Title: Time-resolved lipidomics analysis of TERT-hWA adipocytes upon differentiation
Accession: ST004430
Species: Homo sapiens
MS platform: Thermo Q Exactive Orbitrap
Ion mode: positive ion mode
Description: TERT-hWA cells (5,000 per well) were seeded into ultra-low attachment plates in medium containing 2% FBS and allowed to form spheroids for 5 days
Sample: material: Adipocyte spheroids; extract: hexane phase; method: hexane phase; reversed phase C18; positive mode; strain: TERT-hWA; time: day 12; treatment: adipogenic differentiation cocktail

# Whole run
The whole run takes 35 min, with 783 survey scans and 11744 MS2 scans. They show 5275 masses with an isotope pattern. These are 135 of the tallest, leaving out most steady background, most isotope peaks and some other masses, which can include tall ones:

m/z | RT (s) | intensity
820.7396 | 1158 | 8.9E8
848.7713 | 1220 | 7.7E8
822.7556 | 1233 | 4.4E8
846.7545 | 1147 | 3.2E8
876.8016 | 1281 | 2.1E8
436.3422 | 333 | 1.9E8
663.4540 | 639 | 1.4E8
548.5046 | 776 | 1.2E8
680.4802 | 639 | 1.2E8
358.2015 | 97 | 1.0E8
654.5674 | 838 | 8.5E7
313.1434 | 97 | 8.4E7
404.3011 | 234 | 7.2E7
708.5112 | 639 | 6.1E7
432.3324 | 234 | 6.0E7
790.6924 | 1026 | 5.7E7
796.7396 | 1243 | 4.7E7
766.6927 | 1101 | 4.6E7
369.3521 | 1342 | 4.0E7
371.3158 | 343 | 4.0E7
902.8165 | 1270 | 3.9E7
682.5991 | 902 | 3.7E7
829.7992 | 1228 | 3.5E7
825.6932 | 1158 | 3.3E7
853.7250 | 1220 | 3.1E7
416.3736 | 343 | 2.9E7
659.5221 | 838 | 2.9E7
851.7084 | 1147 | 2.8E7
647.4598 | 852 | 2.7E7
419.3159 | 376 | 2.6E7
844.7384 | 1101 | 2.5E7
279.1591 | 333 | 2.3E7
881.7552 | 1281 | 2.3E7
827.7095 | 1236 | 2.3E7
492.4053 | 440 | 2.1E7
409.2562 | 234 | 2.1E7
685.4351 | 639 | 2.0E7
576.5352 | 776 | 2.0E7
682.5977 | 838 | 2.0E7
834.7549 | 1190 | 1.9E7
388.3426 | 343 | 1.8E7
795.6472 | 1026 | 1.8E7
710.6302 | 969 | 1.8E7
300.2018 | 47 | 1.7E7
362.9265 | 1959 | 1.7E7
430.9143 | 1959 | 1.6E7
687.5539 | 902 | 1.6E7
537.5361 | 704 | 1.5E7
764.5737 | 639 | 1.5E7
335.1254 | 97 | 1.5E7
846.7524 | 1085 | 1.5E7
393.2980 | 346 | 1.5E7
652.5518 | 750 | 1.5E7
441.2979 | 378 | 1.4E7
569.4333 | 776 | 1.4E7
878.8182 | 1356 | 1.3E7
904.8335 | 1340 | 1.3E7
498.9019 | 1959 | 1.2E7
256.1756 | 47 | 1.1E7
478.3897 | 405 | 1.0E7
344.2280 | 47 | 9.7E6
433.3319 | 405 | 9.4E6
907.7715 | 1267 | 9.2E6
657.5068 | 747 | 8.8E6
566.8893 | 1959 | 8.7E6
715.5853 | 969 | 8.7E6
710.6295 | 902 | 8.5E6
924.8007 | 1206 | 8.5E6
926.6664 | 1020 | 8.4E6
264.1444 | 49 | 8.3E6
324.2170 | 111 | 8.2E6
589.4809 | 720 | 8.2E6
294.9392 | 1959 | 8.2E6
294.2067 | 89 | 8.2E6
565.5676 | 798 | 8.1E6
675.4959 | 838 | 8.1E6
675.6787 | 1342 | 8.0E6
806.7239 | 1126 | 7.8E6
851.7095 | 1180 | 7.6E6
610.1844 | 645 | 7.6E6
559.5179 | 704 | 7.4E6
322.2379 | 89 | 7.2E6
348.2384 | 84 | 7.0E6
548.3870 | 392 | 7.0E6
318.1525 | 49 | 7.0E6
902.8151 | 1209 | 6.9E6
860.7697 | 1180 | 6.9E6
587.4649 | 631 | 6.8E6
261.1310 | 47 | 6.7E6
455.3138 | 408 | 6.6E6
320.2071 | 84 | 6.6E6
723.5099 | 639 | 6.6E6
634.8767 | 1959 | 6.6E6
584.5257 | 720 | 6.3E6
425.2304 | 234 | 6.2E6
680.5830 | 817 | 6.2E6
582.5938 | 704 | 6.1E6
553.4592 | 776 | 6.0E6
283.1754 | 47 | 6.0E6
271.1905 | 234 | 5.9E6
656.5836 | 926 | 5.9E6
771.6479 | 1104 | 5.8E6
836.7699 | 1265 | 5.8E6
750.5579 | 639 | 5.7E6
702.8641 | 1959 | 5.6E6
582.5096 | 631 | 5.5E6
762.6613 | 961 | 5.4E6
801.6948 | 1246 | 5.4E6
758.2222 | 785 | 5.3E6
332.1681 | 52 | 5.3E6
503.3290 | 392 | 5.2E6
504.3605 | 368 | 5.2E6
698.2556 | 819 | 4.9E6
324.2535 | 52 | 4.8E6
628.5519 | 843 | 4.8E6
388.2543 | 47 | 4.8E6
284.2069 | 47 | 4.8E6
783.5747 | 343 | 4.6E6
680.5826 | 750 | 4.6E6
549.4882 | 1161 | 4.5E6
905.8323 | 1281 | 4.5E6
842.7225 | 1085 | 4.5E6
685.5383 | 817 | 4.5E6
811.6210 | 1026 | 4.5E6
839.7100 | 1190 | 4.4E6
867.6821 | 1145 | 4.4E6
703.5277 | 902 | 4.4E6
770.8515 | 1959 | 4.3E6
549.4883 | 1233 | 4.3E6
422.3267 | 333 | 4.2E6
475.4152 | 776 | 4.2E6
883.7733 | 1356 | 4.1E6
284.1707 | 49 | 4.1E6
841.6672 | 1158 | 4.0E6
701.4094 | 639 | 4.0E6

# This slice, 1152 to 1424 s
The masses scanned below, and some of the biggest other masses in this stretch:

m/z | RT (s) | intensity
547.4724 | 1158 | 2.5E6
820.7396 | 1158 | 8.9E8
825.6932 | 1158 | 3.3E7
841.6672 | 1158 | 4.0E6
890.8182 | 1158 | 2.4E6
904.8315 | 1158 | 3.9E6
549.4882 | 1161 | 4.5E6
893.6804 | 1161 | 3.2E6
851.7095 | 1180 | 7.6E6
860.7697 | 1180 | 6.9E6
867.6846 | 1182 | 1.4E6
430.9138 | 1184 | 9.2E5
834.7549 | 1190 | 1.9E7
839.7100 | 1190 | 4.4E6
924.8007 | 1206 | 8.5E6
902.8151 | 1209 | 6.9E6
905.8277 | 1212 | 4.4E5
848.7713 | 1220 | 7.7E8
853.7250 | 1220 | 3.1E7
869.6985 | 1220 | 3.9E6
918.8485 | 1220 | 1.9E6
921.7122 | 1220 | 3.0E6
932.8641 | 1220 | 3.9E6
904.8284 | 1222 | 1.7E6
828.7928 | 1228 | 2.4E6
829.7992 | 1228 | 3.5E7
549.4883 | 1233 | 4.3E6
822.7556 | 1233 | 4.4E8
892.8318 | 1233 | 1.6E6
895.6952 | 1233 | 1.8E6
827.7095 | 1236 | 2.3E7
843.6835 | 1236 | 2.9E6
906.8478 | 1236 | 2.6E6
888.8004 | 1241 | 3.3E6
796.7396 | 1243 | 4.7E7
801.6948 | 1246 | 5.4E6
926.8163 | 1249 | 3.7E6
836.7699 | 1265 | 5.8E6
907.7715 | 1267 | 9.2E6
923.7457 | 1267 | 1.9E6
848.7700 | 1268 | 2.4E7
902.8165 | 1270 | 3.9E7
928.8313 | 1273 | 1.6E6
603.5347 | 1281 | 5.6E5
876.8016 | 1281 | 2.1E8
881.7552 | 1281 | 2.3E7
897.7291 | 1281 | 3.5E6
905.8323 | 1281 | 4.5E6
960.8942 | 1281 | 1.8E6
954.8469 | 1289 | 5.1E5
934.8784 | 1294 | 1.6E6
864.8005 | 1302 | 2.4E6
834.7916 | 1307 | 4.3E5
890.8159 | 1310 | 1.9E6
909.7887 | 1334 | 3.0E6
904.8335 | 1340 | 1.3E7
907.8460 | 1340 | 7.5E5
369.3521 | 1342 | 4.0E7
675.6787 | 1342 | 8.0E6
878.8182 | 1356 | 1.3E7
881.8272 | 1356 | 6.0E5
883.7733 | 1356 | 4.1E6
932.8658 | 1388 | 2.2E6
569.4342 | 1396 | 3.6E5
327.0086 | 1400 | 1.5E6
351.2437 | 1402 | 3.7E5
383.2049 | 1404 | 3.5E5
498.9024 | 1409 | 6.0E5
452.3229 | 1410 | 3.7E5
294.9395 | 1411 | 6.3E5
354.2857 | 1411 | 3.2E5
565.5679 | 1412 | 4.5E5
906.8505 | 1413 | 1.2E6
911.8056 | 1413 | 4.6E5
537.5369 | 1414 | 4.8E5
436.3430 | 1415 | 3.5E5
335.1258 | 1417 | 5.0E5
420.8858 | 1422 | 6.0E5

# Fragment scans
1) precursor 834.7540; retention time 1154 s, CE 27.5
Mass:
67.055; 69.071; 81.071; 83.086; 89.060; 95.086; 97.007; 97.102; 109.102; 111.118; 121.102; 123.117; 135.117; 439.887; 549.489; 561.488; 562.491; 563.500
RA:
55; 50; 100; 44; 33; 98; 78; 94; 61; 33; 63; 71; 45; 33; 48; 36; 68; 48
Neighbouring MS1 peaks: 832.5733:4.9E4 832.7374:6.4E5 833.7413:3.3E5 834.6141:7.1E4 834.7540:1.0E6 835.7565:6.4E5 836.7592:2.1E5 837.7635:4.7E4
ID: Ion C52H100NO6+, likely [M+NH4]+ of C52H96O6; structure open. Class: Glycerolipids.
Annotated peaks:
67.055: C5H7+
69.071: C5H9+
81.071: C6H9+
83.086: C6H11+
95.086: C7H11+
97.102: C7H13+
109.102: C8H13+
111.118: C8H15+
121.102: C9H13+
123.117: C9H15+
135.117: C10H15+
549.489: C35H65O4+
561.488: C36H65O4+

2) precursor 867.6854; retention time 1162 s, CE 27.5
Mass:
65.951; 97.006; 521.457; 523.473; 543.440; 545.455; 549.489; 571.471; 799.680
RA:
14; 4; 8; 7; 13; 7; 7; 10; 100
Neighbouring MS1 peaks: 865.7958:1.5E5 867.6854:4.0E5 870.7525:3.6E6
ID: Composition C53H96KO6+; not identified further. Another ion of the same compound would help confirm this.

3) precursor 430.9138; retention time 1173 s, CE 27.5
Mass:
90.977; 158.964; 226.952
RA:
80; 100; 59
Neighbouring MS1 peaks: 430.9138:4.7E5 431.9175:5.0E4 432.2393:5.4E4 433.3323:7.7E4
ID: Likely salt cluster ion.

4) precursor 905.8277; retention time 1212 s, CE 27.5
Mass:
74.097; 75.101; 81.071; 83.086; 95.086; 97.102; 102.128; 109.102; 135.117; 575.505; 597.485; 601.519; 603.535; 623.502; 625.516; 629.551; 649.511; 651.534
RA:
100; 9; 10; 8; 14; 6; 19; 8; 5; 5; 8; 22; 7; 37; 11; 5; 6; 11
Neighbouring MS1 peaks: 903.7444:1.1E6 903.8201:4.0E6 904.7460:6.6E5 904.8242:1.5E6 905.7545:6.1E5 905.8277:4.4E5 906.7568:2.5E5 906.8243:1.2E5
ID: Best ion formula, uncertain: C56H109N2O6+. Another ion of the same compound would help confirm this. The spectrum may be mixed.
Annotated peaks:
74.097: C4H12N+
81.071: C6H9+
83.086: C6H11+
95.086: C7H11+
97.102: C7H13+
102.128: C6H16N+
109.102: C8H13+
135.117: C10H15+
575.505: C37H67O4+
597.485: C34H65N2O6+
601.519: C34H69N2O6+
623.502: C36H67N2O6+
625.516: C36H69N2O6+
629.551: C36H73N2O6+
651.534: C38H71N2O6+

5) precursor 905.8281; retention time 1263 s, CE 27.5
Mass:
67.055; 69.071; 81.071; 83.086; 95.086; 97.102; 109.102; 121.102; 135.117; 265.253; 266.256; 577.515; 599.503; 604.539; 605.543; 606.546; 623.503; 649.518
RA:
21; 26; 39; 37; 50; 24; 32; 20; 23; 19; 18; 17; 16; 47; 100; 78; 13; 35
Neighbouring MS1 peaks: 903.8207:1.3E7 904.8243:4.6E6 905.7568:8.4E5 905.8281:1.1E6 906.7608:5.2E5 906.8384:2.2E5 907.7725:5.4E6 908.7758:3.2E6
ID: Composition C56H109N2O6+; not identified further. Another ion of the same compound would help confirm this.
Annotated peaks:
67.055: C5H7+
69.071: C5H9+
81.071: C6H9+
83.086: C6H11+
95.086: C7H11+
97.102: C7H13+
109.102: C8H13+
121.102: C9H13+
135.117: C10H15+
265.253: C18H33O+
599.503: C34H67N2O6+
605.543: C38H71NO4+•
606.546: C38H72NO4+
623.503: C36H67N2O6+

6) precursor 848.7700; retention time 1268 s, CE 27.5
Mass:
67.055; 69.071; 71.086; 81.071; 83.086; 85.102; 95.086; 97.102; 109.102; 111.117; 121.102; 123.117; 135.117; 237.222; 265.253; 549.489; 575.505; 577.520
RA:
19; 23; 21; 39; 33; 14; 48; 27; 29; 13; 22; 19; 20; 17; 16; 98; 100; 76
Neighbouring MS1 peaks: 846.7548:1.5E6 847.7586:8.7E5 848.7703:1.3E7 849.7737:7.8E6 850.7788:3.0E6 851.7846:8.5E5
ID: [M+NH4]+ of TG 50:2, C53H98O6 (rule-based lipid annotation).
Annotated peaks:
67.055: C5H7+
69.071: C5H9+
71.086: C5H11+
81.071: C6H9+
83.086: C6H11+
85.102: C6H13+
95.086: C7H11+
97.102: C7H13+
109.102: C8H13+
111.117: C8H15+
121.102: C9H13+
123.117: C9H15+
135.117: C10H15+
237.222: C16H29O+
265.253: C18H33O+
549.489: C35H65O4+
575.505: C37H67O4+
577.520: C37H69O4+

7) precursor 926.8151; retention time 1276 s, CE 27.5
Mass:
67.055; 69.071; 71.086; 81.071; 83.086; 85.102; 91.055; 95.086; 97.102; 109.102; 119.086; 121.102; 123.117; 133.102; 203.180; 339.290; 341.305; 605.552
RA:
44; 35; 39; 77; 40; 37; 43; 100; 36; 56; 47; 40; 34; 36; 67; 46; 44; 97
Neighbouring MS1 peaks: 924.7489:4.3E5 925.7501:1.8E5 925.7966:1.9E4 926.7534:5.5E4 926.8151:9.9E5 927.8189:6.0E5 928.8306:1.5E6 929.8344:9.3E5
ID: Ion C59H108NO6+, likely [M+NH4]+ of C59H104O6; structure open. Class: Glycerolipids.
Annotated peaks:
67.055: C5H7+
69.071: C5H9+
71.086: C5H11+
81.071: C6H9+
83.086: C6H11+
85.102: C6H13+
91.055: C7H7+
95.086: C7H11+
97.102: C7H13+
109.102: C8H13+
119.086: C9H11+
121.102: C9H13+
123.117: C9H15+
133.102: C10H13+
203.180: C15H23+
339.290: C21H39O3+
341.305: C21H41O3+
605.552: C39H73O4+

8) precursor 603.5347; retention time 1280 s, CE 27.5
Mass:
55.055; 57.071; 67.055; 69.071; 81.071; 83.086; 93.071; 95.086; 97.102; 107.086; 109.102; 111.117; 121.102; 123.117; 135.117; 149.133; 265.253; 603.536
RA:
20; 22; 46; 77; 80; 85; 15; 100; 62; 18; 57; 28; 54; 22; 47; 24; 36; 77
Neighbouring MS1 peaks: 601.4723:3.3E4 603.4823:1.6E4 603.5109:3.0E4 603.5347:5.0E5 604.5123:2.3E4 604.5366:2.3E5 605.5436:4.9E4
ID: Composition C39H71O4+; not identified further. Class: Glycerolipids.
Annotated peaks:
55.055: C4H7+
57.071: C4H9+
67.055: C5H7+
69.071: C5H9+
81.071: C6H9+
83.086: C6H11+
93.071: C7H9+
95.086: C7H11+
97.102: C7H13+
107.086: C8H11+
109.102: C8H13+
111.117: C8H15+
121.102: C9H13+
123.117: C9H15+
135.117: C10H15+
149.133: C11H17+
265.253: C18H33O+
603.536: C39H71O4+ precursor

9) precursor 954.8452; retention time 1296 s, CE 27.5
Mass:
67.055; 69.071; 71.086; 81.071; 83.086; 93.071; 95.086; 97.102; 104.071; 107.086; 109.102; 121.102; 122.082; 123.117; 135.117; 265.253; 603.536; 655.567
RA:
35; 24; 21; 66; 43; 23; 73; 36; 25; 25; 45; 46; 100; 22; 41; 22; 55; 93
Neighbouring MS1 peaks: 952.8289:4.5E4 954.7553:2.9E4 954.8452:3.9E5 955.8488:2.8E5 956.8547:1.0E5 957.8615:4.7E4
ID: Composition C61H112NO6+; not identified further. Class: Glycerolipids.
Annotated peaks:
67.055: C5H7+
69.071: C5H9+
71.086: C5H11+
81.071: C6H9+
83.086: C6H11+
93.071: C7H9+
95.086: C7H11+
97.102: C7H13+
107.086: C8H11+
109.102: C8H13+
121.102: C9H13+
123.117: C9H15+
135.117: C10H15+
265.253: C18H33O+
603.536: C39H71O4+
655.567: C43H75O4+

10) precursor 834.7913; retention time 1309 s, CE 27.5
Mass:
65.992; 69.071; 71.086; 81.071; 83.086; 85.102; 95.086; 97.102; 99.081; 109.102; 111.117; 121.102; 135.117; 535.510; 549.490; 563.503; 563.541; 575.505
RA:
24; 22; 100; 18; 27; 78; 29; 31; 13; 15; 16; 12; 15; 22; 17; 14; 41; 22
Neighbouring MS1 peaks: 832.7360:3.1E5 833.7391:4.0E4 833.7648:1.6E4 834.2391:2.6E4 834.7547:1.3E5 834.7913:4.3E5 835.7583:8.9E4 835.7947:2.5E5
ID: Ion C53H104NO5+, likely [M+NH4]+ of C53H100O5; structure open. Class: Glycerolipids.
Annotated peaks:
69.071: C5H9+
71.086: C5H11+
81.071: C6H9+
83.086: C6H11+
85.102: C6H13+
95.086: C7H11+
97.102: C7H13+
99.081: C6H11O+
109.102: C8H13+
111.117: C8H15+
121.102: C9H13+
135.117: C10H15+
535.510: C35H67O3+
549.490: C35H65O4+
563.541: C37H71O3+

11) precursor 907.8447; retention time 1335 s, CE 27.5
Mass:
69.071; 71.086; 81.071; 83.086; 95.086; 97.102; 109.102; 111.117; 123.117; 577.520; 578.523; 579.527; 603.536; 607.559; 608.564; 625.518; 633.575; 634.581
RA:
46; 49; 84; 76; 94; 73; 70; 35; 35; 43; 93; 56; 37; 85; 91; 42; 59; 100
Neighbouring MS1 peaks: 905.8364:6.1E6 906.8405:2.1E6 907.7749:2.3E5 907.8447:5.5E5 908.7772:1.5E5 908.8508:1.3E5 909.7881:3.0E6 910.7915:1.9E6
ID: Composition C56H111N2O6+; not identified further. Another ion of the same compound would help confirm this.
Annotated peaks:
69.071: C5H9+
71.086: C5H11+
81.071: C6H9+
83.086: C6H11+
95.086: C7H11+
97.102: C7H13+
109.102: C8H13+
111.117: C8H15+
123.117: C9H15+
603.536: C34H71N2O6+
608.564: C38H74NO4+
625.518: C36H69N2O6+
634.581: C40H76NO4+

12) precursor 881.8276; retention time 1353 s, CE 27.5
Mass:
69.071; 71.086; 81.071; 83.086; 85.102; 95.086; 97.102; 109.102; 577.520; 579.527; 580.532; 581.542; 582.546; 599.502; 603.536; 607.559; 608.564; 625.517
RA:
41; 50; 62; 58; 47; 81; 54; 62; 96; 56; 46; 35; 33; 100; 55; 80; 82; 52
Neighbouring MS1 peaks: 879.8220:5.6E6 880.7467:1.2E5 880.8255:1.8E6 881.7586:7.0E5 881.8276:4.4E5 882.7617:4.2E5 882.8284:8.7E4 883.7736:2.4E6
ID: Composition C54H109N2O6+; not identified further. Another ion of the same compound would help confirm this.
Annotated peaks:
69.071: C5H9+
71.086: C5H11+
81.071: C6H9+
83.086: C6H11+
85.102: C6H13+
95.086: C7H11+
97.102: C7H13+
109.102: C8H13+
577.520: C32H69N2O6+
580.532: C36H70NO4+
582.546: C36H72NO4+
599.502: C34H67N2O6+
603.536: C34H71N2O6+
608.564: C38H74NO4+

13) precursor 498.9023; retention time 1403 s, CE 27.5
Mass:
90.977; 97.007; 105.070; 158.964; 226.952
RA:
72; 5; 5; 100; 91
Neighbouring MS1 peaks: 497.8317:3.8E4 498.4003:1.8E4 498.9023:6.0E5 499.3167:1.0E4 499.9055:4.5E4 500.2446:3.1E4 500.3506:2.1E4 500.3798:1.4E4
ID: Likely salt cluster ion.

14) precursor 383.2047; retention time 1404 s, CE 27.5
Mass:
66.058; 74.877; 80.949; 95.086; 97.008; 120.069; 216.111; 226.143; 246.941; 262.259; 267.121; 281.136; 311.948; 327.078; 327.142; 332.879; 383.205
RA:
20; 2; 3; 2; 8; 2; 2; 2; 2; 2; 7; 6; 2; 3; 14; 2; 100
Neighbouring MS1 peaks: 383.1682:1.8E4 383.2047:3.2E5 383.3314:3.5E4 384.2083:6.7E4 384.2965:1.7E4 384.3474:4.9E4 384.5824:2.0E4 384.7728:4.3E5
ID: Composition C18H32NaO7+; not identified further. This scan alone may not settle the call.

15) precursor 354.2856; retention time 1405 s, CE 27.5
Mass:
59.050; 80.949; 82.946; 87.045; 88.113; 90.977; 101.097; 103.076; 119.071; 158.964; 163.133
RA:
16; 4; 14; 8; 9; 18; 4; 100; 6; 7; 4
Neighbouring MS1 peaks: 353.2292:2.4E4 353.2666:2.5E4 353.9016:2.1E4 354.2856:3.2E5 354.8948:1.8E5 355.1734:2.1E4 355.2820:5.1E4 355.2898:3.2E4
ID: Tentatively CCCCOCCOCCOCOCCOCCOCCCC (C17H36O6, [M+NH4]+).
Candidates for C17H36O6 [M+NH4]+, with the chance of each:
61% CCCCOCCOCCOCOCCOCCOCCCC
39% none of these
Annotated peaks:
59.050: C3H7O+
87.045: C4H7O2+
101.097: C6H13O+
103.076: C5H11O2+
119.071: C5H11O3+
163.133: C8H19O3+

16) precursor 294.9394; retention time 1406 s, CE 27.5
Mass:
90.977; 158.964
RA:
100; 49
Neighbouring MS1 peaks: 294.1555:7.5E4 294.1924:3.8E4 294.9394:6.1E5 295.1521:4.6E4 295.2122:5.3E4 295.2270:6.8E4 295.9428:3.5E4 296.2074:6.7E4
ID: Likely salt cluster ion.

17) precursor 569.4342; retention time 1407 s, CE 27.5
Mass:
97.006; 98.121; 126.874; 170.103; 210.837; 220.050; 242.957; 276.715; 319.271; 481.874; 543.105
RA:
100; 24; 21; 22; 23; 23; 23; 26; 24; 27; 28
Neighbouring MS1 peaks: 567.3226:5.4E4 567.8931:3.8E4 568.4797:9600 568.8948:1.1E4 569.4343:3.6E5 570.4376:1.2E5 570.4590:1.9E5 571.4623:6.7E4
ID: Composition C35H62KO3+; not identified further. Another ion of the same compound would help confirm this. Some main peaks are unassigned, so the spectrum may be mixed.

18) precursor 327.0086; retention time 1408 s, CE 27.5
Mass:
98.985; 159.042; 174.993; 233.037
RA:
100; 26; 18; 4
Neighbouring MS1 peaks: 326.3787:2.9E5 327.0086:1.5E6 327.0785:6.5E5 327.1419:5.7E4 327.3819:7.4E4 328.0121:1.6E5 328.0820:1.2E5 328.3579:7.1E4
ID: Best ion formula, uncertain: C9H19Cl3O4P+.

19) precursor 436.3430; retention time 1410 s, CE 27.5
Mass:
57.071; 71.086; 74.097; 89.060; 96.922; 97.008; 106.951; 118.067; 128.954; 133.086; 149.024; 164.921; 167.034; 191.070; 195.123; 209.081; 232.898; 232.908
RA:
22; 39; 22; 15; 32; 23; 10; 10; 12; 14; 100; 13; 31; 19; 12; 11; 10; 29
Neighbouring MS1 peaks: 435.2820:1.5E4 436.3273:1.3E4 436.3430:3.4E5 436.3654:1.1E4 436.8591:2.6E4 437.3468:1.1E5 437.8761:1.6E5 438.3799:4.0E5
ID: Best ion formula, uncertain: C26H46NO4+. Class: Benzene and substituted derivatives.
Annotated peaks:
57.071: C4H9+
71.086: C5H11+
149.024: C8H5O3+
167.034: C8H7O4+

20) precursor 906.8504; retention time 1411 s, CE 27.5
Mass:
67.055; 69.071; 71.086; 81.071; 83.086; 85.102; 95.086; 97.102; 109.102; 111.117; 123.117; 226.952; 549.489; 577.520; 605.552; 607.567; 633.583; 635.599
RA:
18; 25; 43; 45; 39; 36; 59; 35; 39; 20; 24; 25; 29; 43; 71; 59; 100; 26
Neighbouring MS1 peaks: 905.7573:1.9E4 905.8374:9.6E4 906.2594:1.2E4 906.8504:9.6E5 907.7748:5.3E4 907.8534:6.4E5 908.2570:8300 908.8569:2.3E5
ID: Level 3: TG 54:1 | C57H108O6 | [M+NH4]+. Only the total of carbons and double bonds is known.
Annotated peaks:
67.055: C5H7+
69.071: C5H9+
71.086: C5H11+
81.071: C6H9+
83.086: C6H11+
85.102: C6H13+
95.086: C7H11+
97.102: C7H13+
109.102: C8H13+
111.117: C8H15+
123.117: C9H15+
549.489: C35H65O4+
577.520: C37H69O4+
605.552: C39H73O4+
607.567: C39H75O4+
633.583: C41H77O4+
635.599: C41H79O4+

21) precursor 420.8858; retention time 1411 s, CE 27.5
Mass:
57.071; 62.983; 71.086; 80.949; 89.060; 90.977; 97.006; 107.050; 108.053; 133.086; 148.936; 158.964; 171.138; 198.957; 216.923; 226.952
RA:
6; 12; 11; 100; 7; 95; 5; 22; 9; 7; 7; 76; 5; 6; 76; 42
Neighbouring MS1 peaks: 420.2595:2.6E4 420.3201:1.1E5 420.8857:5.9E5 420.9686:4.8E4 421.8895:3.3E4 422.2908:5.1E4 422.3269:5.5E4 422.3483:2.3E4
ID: Likely inorganic or metal-containing ion.

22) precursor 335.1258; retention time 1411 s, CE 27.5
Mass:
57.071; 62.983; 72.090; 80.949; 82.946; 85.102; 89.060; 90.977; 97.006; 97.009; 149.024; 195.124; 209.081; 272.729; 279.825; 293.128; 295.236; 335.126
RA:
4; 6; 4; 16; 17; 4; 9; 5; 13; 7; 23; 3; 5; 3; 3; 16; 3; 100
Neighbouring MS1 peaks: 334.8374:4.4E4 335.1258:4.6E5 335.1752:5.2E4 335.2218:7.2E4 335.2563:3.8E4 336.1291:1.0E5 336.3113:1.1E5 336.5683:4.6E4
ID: Composition C19H20NaO4+; not identified further. Another ion of the same compound would help confirm this.

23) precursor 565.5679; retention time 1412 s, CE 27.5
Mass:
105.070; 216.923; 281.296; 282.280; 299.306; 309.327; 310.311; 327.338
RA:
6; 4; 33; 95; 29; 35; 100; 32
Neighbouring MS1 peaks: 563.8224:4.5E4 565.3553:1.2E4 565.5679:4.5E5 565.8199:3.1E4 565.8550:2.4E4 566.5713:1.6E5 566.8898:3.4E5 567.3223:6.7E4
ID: [M+H]+ of C36H72N2O2; probably N-[2-(hexadecanoylamino)ethyl]octadecanamide, CCCCCCCCCCCCCCCCCC(=O)NCCNC(=O)CCCCCCCCCCCCCCC or a near isomer. Class: Fatty Acyls.
Annotated peaks:
105.070: C8H9+
281.296: C18H37N2+
282.280: C18H36NO+
299.306: C18H39N2O+
309.327: C20H41N2+
310.311: C20H40NO+
327.338: C20H43N2O+

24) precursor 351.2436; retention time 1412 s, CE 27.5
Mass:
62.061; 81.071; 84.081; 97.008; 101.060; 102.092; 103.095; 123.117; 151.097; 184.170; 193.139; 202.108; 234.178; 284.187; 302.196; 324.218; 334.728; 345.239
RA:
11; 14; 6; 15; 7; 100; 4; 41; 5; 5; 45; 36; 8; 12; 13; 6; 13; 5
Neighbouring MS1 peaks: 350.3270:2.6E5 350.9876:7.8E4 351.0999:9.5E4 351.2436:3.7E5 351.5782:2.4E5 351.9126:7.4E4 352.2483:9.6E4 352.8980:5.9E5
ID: Fragments with one fitting formula: 123.117 C9H15+, 102.092 C5H12NO+, 101.060 C5H9O2+, 84.081 C5H10N+, 81.071 C6H9+, 62.061 C2H8NO+. No confident formula. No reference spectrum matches. The spectrum may be mixed.

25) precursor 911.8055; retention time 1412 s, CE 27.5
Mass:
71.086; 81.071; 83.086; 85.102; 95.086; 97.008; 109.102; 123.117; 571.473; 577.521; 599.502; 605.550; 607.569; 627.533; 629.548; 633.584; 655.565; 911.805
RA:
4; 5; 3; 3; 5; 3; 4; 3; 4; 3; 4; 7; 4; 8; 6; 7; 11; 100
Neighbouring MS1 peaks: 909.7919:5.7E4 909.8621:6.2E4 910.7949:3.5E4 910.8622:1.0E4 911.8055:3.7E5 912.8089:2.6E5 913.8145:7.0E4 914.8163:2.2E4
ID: Comes out with scan 20, and the two masses fit one molecule, C57H108O6, as [M+NH4]+ there and [M+Na]+ here. The ion is then C57H108NaO6+.
Annotated peaks:
71.086: C5H11+
81.071: C6H9+
83.086: C6H11+
85.102: C6H13+
95.086: C7H11+
109.102: C8H13+
123.117: C9H15+
571.473: C35H64NaO4+
599.502: C37H68NaO4+
605.550: C37H74NaO4+
627.533: C39H72NaO4+
655.565: C41H76NaO4+
911.805: C57H108NaO6+ precursor

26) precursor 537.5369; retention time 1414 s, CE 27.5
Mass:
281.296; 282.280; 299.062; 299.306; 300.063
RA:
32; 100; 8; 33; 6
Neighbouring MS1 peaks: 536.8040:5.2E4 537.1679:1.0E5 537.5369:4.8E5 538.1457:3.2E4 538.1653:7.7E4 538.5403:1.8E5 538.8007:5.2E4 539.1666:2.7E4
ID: [M+H]+ of C34H68N2O2; probably N-[2-(hexadecanoylamino)ethyl]hexadecanamide, CCCCCCCCCCCCCCCC(=O)NCCNC(=O)CCCCCCCCCCCCCCC or a near isomer. Class: Fatty Acyls.
Annotated peaks:
281.296: C18H37N2+
282.280: C18H36NO+
299.306: C18H39N2O+

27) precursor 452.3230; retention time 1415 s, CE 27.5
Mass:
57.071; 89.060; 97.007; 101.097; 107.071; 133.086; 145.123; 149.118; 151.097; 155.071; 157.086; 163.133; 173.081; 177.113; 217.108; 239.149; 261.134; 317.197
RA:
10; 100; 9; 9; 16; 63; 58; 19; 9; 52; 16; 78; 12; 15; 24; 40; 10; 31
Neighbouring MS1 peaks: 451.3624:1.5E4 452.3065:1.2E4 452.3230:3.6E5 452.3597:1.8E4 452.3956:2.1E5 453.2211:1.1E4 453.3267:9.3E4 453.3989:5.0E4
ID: Likely Bis[2-(2-butoxyethoxy)ethyl] hexandioate, CCCCOCCOCCOC(=O)CCCCC(=O)OCCOCCOCCCC (C22H42O8, [M+NH4]+).
Candidates for C22H42O8 [M+NH4]+, with the chance of each:
72% Bis[2-(2-butoxyethoxy)ethyl] hexandioate, CCCCOCCOCCOC(=O)CCCCC(=O)OCCOCCOCCCC
28% none of these
Annotated peaks:
57.071: C4H9+ (piece *CCCC)
89.060: C4H9O2+
101.097: C6H13O+ (piece *CCOCCCC)
107.071: C4H11O3+
133.086: C6H13O3+
145.123: C8H17O2+ (piece *CCOCCOCCCC)
149.118: C7H17O3+
151.097: C6H15O4+
155.071: C8H11O3+
157.086: C8H13O3+
163.133: C8H19O3+ (piece *OCCOCCOCCCC)
173.081: C8H13O4+
177.113: C8H17O4+
217.108: C10H17O5+
239.149: C10H23O6+

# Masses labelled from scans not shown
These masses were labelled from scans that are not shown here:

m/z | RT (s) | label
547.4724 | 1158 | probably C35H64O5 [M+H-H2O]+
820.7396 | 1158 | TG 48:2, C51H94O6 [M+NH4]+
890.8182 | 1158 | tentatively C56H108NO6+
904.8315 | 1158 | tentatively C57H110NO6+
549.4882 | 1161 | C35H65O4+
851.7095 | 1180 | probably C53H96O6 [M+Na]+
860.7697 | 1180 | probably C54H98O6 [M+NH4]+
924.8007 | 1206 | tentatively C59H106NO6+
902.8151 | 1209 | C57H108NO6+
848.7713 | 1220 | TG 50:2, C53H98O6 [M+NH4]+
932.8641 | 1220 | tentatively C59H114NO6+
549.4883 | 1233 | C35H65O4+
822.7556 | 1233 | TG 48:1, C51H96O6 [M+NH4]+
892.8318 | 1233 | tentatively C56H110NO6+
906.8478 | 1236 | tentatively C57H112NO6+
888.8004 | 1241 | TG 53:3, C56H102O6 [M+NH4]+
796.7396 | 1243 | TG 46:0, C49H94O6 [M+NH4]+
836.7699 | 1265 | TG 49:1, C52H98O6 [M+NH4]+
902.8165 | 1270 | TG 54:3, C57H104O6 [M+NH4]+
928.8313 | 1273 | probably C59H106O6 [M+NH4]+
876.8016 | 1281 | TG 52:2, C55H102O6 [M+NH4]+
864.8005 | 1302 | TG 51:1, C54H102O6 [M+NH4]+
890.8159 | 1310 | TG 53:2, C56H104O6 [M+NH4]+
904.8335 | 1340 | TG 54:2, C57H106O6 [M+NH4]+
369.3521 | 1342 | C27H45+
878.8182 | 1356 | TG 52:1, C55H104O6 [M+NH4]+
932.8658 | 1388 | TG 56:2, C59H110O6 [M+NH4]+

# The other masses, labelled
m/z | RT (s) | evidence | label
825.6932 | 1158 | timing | probably [M+Na]+ of the molecule that gives 820.7396 (TG 48:2)
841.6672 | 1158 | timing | probably [M+K]+ of the molecule that gives 820.7396 (TG 48:2)
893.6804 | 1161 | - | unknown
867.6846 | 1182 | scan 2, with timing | probably [M+K]+ of the molecule that gives 851.7095 (C53H96O6)
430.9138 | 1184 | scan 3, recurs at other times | probably a salt cluster ion (perhaps background, or a peak's tail)
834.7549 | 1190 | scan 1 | probably C52H96O6 [M+NH4]+
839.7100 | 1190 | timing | probably [M+Na]+ of the molecule that gives 834.7549 (C52H96O6)
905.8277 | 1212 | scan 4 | tentatively C56H109N2O6+ (the spectrum may be mixed)
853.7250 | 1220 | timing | probably [M+Na]+ of the molecule that gives 848.7713 (TG 50:2)
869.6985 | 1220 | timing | probably [M+K]+ of the molecule that gives 848.7713 (TG 50:2)
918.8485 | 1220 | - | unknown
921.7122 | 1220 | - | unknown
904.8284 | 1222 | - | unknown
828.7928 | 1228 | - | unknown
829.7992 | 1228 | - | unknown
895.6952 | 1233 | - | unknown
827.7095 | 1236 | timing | probably [M+Na]+ of the molecule that gives 822.7556 (TG 48:1)
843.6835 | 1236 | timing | probably [M+K]+ of the molecule that gives 822.7556 (TG 48:1)
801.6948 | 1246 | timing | probably [M+Na]+ of the molecule that gives 796.7396 (TG 46:0)
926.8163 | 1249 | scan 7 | probably C59H104O6 [M+NH4]+
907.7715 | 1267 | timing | probably [M+Na]+ of the molecule that gives 902.8165 (TG 54:3)
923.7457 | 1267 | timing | probably [M+K]+ of the molecule that gives 902.8165 (TG 54:3)
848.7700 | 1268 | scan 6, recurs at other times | TG 50:2, C53H98O6 [M+NH4]+ (perhaps background, or a peak's tail)
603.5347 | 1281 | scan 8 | C39H71O4+
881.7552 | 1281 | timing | probably [M+Na]+ of the molecule that gives 876.8016 (TG 52:2)
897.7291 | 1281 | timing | probably [M+K]+ of the molecule that gives 876.8016 (TG 52:2)
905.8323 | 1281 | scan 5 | probably C56H109N2O6+
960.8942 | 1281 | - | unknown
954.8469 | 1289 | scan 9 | C61H112NO6+
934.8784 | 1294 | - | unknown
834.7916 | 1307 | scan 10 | probably C53H100O5 [M+NH4]+
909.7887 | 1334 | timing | probably [M+Na]+ of the molecule that gives 904.8335 (TG 54:2)
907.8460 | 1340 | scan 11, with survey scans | probably an isotope peak of 904.8335, and not the ion that its scan alone suggests
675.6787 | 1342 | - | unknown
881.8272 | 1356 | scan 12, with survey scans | probably an isotope peak of 878.8182, and not the ion that its scan alone suggests
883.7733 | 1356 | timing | probably [M+Na]+ of the molecule that gives 878.8182 (TG 52:1)
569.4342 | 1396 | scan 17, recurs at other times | probably C35H62KO3+ (the spectrum may be mixed) (perhaps background, or a peak's tail)
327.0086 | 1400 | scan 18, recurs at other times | tentatively C9H19Cl3O4P+ (perhaps background, or a peak's tail)
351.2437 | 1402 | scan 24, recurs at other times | unknown (perhaps background, or a peak's tail)
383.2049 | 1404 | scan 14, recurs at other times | probably C18H32NaO7+ (perhaps background, or a peak's tail)
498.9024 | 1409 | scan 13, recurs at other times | probably a salt cluster ion (perhaps background, or a peak's tail)
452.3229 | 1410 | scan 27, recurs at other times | likely Bis[2-(2-butoxyethoxy)ethyl] hexandioate, C22H42O8 [M+NH4]+, usually a lab contaminant (perhaps background, or a peak's tail)
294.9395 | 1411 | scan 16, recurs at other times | probably a salt cluster ion (perhaps background, or a peak's tail)
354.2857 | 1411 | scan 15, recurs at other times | tentatively CCCCOCCOCCOCOCCOCCOCCCC, C17H36O6 [M+NH4]+, usually a lab contaminant (perhaps background, or a peak's tail)
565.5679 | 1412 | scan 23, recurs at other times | likely N-[2-(hexadecanoylamino)ethyl]octadecanamide or an isomer, C36H72N2O2 [M+H]+, usually a lab contaminant (perhaps background, or a peak's tail)
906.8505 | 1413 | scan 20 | TG 54:1, C57H108O6 [M+NH4]+
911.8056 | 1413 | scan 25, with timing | probably [M+Na]+ of the molecule that gives 906.8505 (TG 54:1)
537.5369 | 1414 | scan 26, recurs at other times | likely N-[2-(hexadecanoylamino)ethyl]hexadecanamide or an isomer, C34H68N2O2 [M+H]+, usually a lab contaminant (perhaps background, or a peak's tail)
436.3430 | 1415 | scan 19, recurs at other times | tentatively C26H46NO4+ (perhaps background, or a peak's tail)
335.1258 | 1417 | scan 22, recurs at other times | probably C19H20NaO4+ (perhaps background, or a peak's tail)
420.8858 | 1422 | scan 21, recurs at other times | probably an inorganic or metal-containing ion (perhaps background, or a peak's tail)

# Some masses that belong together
- At 1158 s, 3 masses probably come from one molecule, TG 48:2 (C51H94O6): 820.7396 [M+NH4]+, 825.6932 [M+Na]+ and 841.6672 [M+K]+.
- At 1180 s, 2 masses probably come from one molecule, C53H96O6: 851.7095 [M+Na]+ and 867.6846 [M+K]+.
- At 1190 s, 2 masses probably come from one molecule, C52H96O6: 834.7549 [M+NH4]+ and 839.7100 [M+Na]+.
- At 1220 s, 3 masses probably come from one molecule, TG 50:2 (C53H98O6): 848.7713 [M+NH4]+, 853.7250 [M+Na]+ and 869.6985 [M+K]+.
- At 1233 s, 3 masses probably come from one molecule, TG 48:1 (C51H96O6): 822.7556 [M+NH4]+, 827.7095 [M+Na]+ and 843.6835 [M+K]+.
- At 1243 s, 2 masses probably come from one molecule, TG 46:0 (C49H94O6): 796.7396 [M+NH4]+ and 801.6948 [M+Na]+.
- At 1270 s, 3 masses probably come from one molecule, TG 54:3 (C57H104O6): 902.8165 [M+NH4]+, 907.7715 [M+Na]+ and 923.7457 [M+K]+.
- At 1281 s, 3 masses probably come from one molecule, TG 52:2 (C55H102O6): 876.8016 [M+NH4]+, 881.7552 [M+Na]+ and 897.7291 [M+K]+.
- At 1340 s, 2 masses probably come from one molecule, TG 54:2 (C57H106O6): 904.8335 [M+NH4]+ and 909.7887 [M+Na]+.
- At 1356 s, 2 masses probably come from one molecule, TG 52:1 (C55H104O6): 878.8182 [M+NH4]+ and 883.7733 [M+Na]+.
- At 1413 s, 2 masses probably come from one molecule, TG 54:1 (C57H108O6): 906.8505 [M+NH4]+ and 911.8056 [M+Na]+.